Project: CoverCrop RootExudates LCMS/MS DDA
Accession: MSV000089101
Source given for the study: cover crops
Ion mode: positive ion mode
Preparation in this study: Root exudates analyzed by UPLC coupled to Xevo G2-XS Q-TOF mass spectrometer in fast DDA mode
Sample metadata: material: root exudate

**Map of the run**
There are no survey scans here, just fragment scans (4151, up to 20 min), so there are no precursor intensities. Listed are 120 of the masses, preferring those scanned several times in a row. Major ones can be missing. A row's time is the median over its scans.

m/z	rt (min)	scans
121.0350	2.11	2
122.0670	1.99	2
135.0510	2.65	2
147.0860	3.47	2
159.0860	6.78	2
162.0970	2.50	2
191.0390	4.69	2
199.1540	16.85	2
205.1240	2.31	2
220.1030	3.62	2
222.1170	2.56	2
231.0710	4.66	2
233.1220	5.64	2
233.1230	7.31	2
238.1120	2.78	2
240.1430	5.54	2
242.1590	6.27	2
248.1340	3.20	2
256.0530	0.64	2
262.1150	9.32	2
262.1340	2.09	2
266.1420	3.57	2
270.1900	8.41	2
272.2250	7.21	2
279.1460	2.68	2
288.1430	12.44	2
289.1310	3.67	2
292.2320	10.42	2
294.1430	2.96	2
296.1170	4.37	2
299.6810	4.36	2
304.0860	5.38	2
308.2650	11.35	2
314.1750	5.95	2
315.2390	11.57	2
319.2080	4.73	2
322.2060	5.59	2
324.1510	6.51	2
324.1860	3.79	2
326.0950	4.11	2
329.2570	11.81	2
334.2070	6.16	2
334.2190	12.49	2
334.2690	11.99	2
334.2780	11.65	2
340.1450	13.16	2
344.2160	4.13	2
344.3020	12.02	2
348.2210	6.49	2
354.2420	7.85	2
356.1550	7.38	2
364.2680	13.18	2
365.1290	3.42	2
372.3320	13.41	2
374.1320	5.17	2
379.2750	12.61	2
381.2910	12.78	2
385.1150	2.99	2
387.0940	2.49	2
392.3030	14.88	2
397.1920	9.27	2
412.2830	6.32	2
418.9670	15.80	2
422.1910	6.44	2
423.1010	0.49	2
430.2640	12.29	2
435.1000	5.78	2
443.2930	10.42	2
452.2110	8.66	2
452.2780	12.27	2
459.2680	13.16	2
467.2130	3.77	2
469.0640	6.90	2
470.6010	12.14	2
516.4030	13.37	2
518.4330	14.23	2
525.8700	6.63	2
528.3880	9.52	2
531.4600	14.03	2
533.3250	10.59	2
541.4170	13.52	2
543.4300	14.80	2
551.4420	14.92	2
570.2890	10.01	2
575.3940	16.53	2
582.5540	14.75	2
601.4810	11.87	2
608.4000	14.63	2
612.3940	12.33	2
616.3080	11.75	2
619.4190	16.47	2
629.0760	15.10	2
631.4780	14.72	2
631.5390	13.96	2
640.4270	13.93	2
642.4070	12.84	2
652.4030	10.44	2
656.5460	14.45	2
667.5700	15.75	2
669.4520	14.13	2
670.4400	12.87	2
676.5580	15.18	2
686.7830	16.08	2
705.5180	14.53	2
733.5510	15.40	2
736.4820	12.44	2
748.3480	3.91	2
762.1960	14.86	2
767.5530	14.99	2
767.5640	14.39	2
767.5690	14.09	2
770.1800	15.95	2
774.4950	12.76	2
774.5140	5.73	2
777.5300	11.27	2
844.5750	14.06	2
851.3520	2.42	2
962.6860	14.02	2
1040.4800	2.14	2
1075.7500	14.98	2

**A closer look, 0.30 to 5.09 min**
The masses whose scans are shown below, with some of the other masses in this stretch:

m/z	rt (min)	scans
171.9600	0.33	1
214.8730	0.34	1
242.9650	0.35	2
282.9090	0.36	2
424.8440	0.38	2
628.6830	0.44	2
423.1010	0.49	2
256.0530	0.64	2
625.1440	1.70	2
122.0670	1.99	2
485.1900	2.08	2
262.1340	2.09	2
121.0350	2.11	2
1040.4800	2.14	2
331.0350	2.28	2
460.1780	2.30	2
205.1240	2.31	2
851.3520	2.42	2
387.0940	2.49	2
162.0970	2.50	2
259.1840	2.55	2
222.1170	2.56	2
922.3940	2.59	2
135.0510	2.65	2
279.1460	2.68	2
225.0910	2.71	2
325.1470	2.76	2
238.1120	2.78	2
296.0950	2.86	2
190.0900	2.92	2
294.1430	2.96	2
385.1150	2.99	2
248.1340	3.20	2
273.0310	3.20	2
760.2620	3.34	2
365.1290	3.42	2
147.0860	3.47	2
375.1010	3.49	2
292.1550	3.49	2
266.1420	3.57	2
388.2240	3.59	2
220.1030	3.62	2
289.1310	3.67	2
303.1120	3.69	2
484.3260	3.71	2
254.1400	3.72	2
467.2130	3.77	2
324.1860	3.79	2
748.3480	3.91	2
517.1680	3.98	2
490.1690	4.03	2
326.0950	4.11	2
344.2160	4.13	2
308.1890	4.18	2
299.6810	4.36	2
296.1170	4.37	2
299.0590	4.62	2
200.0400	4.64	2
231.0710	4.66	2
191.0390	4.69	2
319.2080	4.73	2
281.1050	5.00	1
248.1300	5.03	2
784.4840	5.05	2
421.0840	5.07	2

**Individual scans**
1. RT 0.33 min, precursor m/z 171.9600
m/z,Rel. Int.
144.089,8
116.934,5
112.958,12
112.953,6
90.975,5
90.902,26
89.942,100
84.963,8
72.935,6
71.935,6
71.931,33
Likely inorganic or metal-containing ion.

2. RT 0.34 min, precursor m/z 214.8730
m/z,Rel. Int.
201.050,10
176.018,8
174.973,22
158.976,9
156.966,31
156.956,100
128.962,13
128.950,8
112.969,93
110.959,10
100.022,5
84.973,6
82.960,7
Likely inorganic or metal-containing ion.

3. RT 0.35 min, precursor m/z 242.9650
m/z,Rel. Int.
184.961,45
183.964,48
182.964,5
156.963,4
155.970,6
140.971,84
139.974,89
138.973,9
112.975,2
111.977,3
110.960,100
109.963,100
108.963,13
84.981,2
Likely inorganic or metal-containing ion.

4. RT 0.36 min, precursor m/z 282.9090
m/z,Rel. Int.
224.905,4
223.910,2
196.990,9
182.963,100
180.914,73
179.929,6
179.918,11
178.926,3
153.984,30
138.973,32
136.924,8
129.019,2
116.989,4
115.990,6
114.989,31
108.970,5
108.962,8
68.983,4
Likely inorganic or metal-containing ion.

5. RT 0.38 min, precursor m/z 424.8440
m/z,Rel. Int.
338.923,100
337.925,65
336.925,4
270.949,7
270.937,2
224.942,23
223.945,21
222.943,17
Likely inorganic or metal-containing ion.

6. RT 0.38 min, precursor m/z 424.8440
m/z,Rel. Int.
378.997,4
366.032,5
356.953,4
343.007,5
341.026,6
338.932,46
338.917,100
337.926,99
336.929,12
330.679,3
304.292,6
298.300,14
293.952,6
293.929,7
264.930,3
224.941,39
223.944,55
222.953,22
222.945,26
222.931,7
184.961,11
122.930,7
Likely inorganic or metal-containing ion.

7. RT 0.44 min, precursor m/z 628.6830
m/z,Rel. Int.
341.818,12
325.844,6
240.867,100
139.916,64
Likely inorganic or metal-containing ion.

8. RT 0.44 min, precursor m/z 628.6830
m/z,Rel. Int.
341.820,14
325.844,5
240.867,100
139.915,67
Likely inorganic or metal-containing ion.

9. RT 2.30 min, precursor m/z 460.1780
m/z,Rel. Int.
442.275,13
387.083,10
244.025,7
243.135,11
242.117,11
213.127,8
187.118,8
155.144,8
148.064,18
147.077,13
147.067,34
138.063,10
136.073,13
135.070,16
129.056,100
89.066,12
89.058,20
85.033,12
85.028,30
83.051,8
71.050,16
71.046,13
Ion formula probably C20H30NO11+.
Peak formulas, by exact mass:
242.117 C15H16NO2+
213.127 C15H17O+
155.144 C10H19O+
129.056 C6H9O3+
85.028 C4H5O2+
71.050 C4H7O+

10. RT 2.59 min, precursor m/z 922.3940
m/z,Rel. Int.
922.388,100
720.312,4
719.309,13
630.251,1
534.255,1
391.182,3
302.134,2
Likely (NAG)(anNAM)-AemA, CC(=O)NC1C(OC2C3COC(O3)C(NC(C)=O)C2OC(C)C(=O)NC(C)C(=O)NC(CCC(=O)NC(CCCC(N)C(=O)O)C(=O)NC(C)C(=O)O)C(=O)O)OC(CO)C(O)C1O or a close isomer (C37H59N7O20, [M+H]+).
Peak formulas, by exact mass:
922.388 C37H60N7O20+ (precursor)
719.309 C29H47N6O15+
Structure candidates for C37H59N7O20 [M+H]+, most likely first:
(NAG)(anNAM)-AemA, CC(=O)NC1C(OC2C3COC(O3)C(NC(C)=O)C2OC(C)C(=O)NC(C)C(=O)NC(CCC(=O)NC(CCCC(N)C(=O)O)C(=O)NC(C)C(=O)O)C(=O)O)OC(CO)C(O)C1O (0.21)
CC(=O)NC1C(OC2C3COC(O3)C(NC(C)=O)C2OC(C)C(=O)NC(C)C(=O)NC(CCC(=O)O)C(=O)NC(CCCC(N)C(=O)O)C(=O)NC(C)C(=O)O)OC(CO)C(O)C1O (0.04)
something else (0.75)

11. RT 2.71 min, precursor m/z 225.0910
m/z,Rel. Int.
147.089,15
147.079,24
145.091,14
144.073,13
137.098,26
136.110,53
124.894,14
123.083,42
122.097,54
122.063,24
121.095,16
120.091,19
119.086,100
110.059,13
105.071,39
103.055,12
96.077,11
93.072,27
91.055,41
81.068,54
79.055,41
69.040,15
Ion formula probably C15H13O2+. Some main peaks are unassigned, so the spectrum may be mixed.

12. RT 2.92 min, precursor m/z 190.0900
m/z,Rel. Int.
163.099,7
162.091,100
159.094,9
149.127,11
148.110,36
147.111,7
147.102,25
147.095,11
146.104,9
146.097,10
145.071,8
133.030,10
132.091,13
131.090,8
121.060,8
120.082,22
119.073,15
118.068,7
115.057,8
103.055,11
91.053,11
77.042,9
Ion formula probably C8H16NO2S+. The call may need more than this one scan.

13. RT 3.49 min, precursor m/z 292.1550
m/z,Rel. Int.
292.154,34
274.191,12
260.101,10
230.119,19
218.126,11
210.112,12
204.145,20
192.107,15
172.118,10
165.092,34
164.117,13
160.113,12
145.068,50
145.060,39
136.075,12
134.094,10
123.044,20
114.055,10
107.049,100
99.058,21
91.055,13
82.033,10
Ion formula probably C16H22NO4+.
Peak formulas, by exact mass:
292.154 C16H22NO4+ (precursor)
230.119 C14H16NO2+ loss of C2H6O2
210.112 C11H16NO3+ loss of C5H6O
165.092 C10H13O2+
160.113 C11H14N+
136.075 C8H10NO+
123.044 C7H7O2+
114.055 C5H8NO2+
107.049 C7H7O+
91.055 C7H7+

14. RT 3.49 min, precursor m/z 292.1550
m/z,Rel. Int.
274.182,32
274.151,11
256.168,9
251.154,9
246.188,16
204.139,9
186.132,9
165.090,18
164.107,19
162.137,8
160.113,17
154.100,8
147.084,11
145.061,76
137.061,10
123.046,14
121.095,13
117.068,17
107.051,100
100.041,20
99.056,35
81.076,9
Ion formula probably C16H22NO4+. Some main peaks are unassigned, so the spectrum may be mixed.

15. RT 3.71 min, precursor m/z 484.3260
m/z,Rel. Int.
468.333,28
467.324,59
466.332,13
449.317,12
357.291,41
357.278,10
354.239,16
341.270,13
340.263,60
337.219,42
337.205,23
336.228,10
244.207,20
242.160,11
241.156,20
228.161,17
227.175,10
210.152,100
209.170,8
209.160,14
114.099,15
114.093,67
Ion formula probably C26H46NO7+. The call may need more than this one scan.
Peak formulas, by exact mass:
357.278 C24H37O2+
341.270 C20H37O4+
340.263 C23H34NO+
244.207 C17H26N+
228.161 C12H22NO3+
114.093 C6H12NO+

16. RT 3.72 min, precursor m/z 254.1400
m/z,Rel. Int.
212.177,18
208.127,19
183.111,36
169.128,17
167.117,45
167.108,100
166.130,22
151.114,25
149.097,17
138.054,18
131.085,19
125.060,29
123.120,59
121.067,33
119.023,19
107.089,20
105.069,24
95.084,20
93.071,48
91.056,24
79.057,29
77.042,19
Ion formula probably C13H20NO4+. Some main peaks are unassigned, so the spectrum may be mixed.

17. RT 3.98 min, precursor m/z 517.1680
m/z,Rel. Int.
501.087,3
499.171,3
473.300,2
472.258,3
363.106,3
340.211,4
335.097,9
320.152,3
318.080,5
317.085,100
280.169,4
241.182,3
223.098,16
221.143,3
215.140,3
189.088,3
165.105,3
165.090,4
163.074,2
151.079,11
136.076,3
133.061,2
Ion formula probably C24H30NaO11+.
Peak formulas, by exact mass:
223.098 C12H15O4+

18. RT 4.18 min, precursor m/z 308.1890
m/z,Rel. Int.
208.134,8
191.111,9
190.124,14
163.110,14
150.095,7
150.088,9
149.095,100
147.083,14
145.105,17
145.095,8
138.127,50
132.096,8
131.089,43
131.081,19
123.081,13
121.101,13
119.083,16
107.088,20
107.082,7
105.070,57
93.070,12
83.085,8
Ion formula probably C17H26NO4+.
Peak formulas, by exact mass:
208.134 C12H18NO2+
190.124 C12H16NO+
163.110 C11H15O+
149.095 C10H13O+
138.127 C9H16N+
123.081 C8H11O+
121.101 C9H13+
105.070 C8H9+
93.070 C7H9+
83.085 C6H11+
Structure candidates for C17H25NO4 [M+H]+, most likely first:
CC(C)c1ccc(C(CC(=O)O)NC(=O)OC(C)(C)C)cc1 (0.14)
something else (0.86)

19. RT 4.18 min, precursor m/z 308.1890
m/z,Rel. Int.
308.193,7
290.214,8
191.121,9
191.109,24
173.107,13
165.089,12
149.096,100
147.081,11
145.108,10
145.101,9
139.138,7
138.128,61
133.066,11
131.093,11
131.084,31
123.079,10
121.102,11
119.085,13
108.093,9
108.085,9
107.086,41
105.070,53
Ion formula probably C17H26NO4+.
Peak formulas, by exact mass:
165.089 C10H13O2+
149.096 C10H13O+
147.081 C10H11O+
145.101 C11H13+
138.128 C9H16N+
133.066 C9H9O+
131.084 C10H11+
123.079 C8H11O+
121.102 C9H13+
119.085 C9H11+
107.086 C8H11+
105.070 C8H9+

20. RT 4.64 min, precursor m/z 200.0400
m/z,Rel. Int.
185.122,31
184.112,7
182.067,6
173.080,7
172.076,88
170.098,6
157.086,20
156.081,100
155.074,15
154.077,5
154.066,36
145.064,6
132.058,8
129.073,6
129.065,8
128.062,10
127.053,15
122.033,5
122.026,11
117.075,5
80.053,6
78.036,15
Reads as calcium adduct ion (CaC5H12N4S+).

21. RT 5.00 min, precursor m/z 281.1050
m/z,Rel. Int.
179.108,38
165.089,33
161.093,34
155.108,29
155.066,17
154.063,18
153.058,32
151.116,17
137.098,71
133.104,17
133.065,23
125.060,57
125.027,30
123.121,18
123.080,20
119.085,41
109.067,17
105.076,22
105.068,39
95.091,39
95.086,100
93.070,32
Ion formula probably C14H18ClN2O2+.
Peak formulas, by exact mass:
179.108 C11H15O2+
154.063 C5H13ClNO2+
137.098 C9H13O+
133.065 C9H9O+
125.060 C7H9O2+
123.080 C8H11O+
119.085 C9H11+
95.086 C7H11+
93.070 C7H9+

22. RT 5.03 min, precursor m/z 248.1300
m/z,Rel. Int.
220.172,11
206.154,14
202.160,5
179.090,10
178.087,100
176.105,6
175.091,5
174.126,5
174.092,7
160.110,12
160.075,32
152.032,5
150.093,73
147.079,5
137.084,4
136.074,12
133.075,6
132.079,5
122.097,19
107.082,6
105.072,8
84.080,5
Ion formula probably C14H18NO3+.
Peak formulas, by exact mass:
178.087 C10H12NO2+ loss of C4H6O
174.126 C12H16N+ loss of C2H2O3
174.092 C11H12NO+ loss of C3H6O2
160.075 C10H10NO+ loss of C4H8O2
147.079 C10H11O+
132.079 C9H10N+
122.097 C8H12N+
84.080 C5H10N+

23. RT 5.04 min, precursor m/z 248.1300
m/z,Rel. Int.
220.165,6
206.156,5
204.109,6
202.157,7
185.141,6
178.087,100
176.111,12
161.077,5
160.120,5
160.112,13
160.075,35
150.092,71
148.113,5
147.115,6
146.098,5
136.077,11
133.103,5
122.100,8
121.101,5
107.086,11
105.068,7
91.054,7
Ion formula probably C14H18NO3+.
Peak formulas, by exact mass:
178.087 C10H12NO2+ loss of C4H6O
160.112 C11H14N+ loss of C3H4O3
160.075 C10H10NO+ loss of C4H8O2
150.092 C9H12NO+ loss of C5H6O2
148.113 C10H14N+
146.098 C10H12N+
121.101 C9H13+
107.086 C8H11+
91.054 C7H7+

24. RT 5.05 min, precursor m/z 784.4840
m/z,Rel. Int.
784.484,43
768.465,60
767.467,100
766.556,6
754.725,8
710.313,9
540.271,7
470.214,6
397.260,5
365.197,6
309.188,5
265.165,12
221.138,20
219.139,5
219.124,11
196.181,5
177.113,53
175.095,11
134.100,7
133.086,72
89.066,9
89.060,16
Ion formula probably C34H74NO18+. Class: Organooxygen compounds.
Peak formulas, by exact mass:
784.484 C34H74NO18+ (precursor)
768.465 C33H70NO18+ loss of CH4
767.467 C34H71O18+ loss of NH3
397.260 C22H37O6+
365.197 C20H29O6+
265.165 C12H25O6+
221.138 C10H21O5+
219.139 C14H19O2+
219.124 C10H19O5+
177.113 C8H17O4+
175.095 C8H15O4+
133.086 C6H13O3+
89.060 C4H9O2+

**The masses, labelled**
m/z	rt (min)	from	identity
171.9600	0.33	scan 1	probably an inorganic or metal-containing ion
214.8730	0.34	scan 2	probably an inorganic or metal-containing ion
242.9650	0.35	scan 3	probably an inorganic or metal-containing ion
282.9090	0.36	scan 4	probably an inorganic or metal-containing ion
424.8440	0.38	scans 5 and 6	probably an inorganic or metal-containing ion
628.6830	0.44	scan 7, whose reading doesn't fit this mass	no label
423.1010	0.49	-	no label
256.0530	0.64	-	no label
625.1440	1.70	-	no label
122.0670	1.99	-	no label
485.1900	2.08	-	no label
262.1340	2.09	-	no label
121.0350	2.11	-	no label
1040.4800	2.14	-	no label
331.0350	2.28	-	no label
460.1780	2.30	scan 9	tentatively C20H30NO11+
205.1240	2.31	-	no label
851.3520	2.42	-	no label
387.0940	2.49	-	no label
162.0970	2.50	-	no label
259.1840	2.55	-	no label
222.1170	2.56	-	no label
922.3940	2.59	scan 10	likely (NAG)(anNAM)-AemA or an isomer, C37H59N7O20 [M+H]+
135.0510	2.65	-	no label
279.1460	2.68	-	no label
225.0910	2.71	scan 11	tentatively C15H13O2+ (the spectrum may be mixed)
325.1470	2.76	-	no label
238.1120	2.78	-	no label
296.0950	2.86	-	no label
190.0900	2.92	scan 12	tentatively C8H16NO2S+
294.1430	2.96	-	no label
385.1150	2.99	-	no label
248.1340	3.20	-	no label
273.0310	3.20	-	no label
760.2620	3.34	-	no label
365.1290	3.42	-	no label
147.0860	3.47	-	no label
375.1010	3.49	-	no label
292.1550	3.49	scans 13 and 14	tentatively C16H22NO4+
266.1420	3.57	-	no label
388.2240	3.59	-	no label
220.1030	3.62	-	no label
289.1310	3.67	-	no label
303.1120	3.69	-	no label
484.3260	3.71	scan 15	tentatively C26H46NO7+
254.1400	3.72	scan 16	tentatively C13H20NO4+ (the spectrum may be mixed)
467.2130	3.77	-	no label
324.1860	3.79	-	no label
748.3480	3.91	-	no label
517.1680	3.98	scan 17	tentatively C24H30NaO11+
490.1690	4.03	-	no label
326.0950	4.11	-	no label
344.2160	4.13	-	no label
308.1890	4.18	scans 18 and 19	tentatively C17H26NO4+
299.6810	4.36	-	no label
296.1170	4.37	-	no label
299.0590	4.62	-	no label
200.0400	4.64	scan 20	probably a calcium adduct ion
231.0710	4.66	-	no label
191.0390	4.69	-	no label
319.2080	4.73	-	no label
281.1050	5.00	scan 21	tentatively C14H18ClN2O2+
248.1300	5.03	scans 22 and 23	tentatively C14H18NO3+
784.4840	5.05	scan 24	tentatively C34H74NO18+
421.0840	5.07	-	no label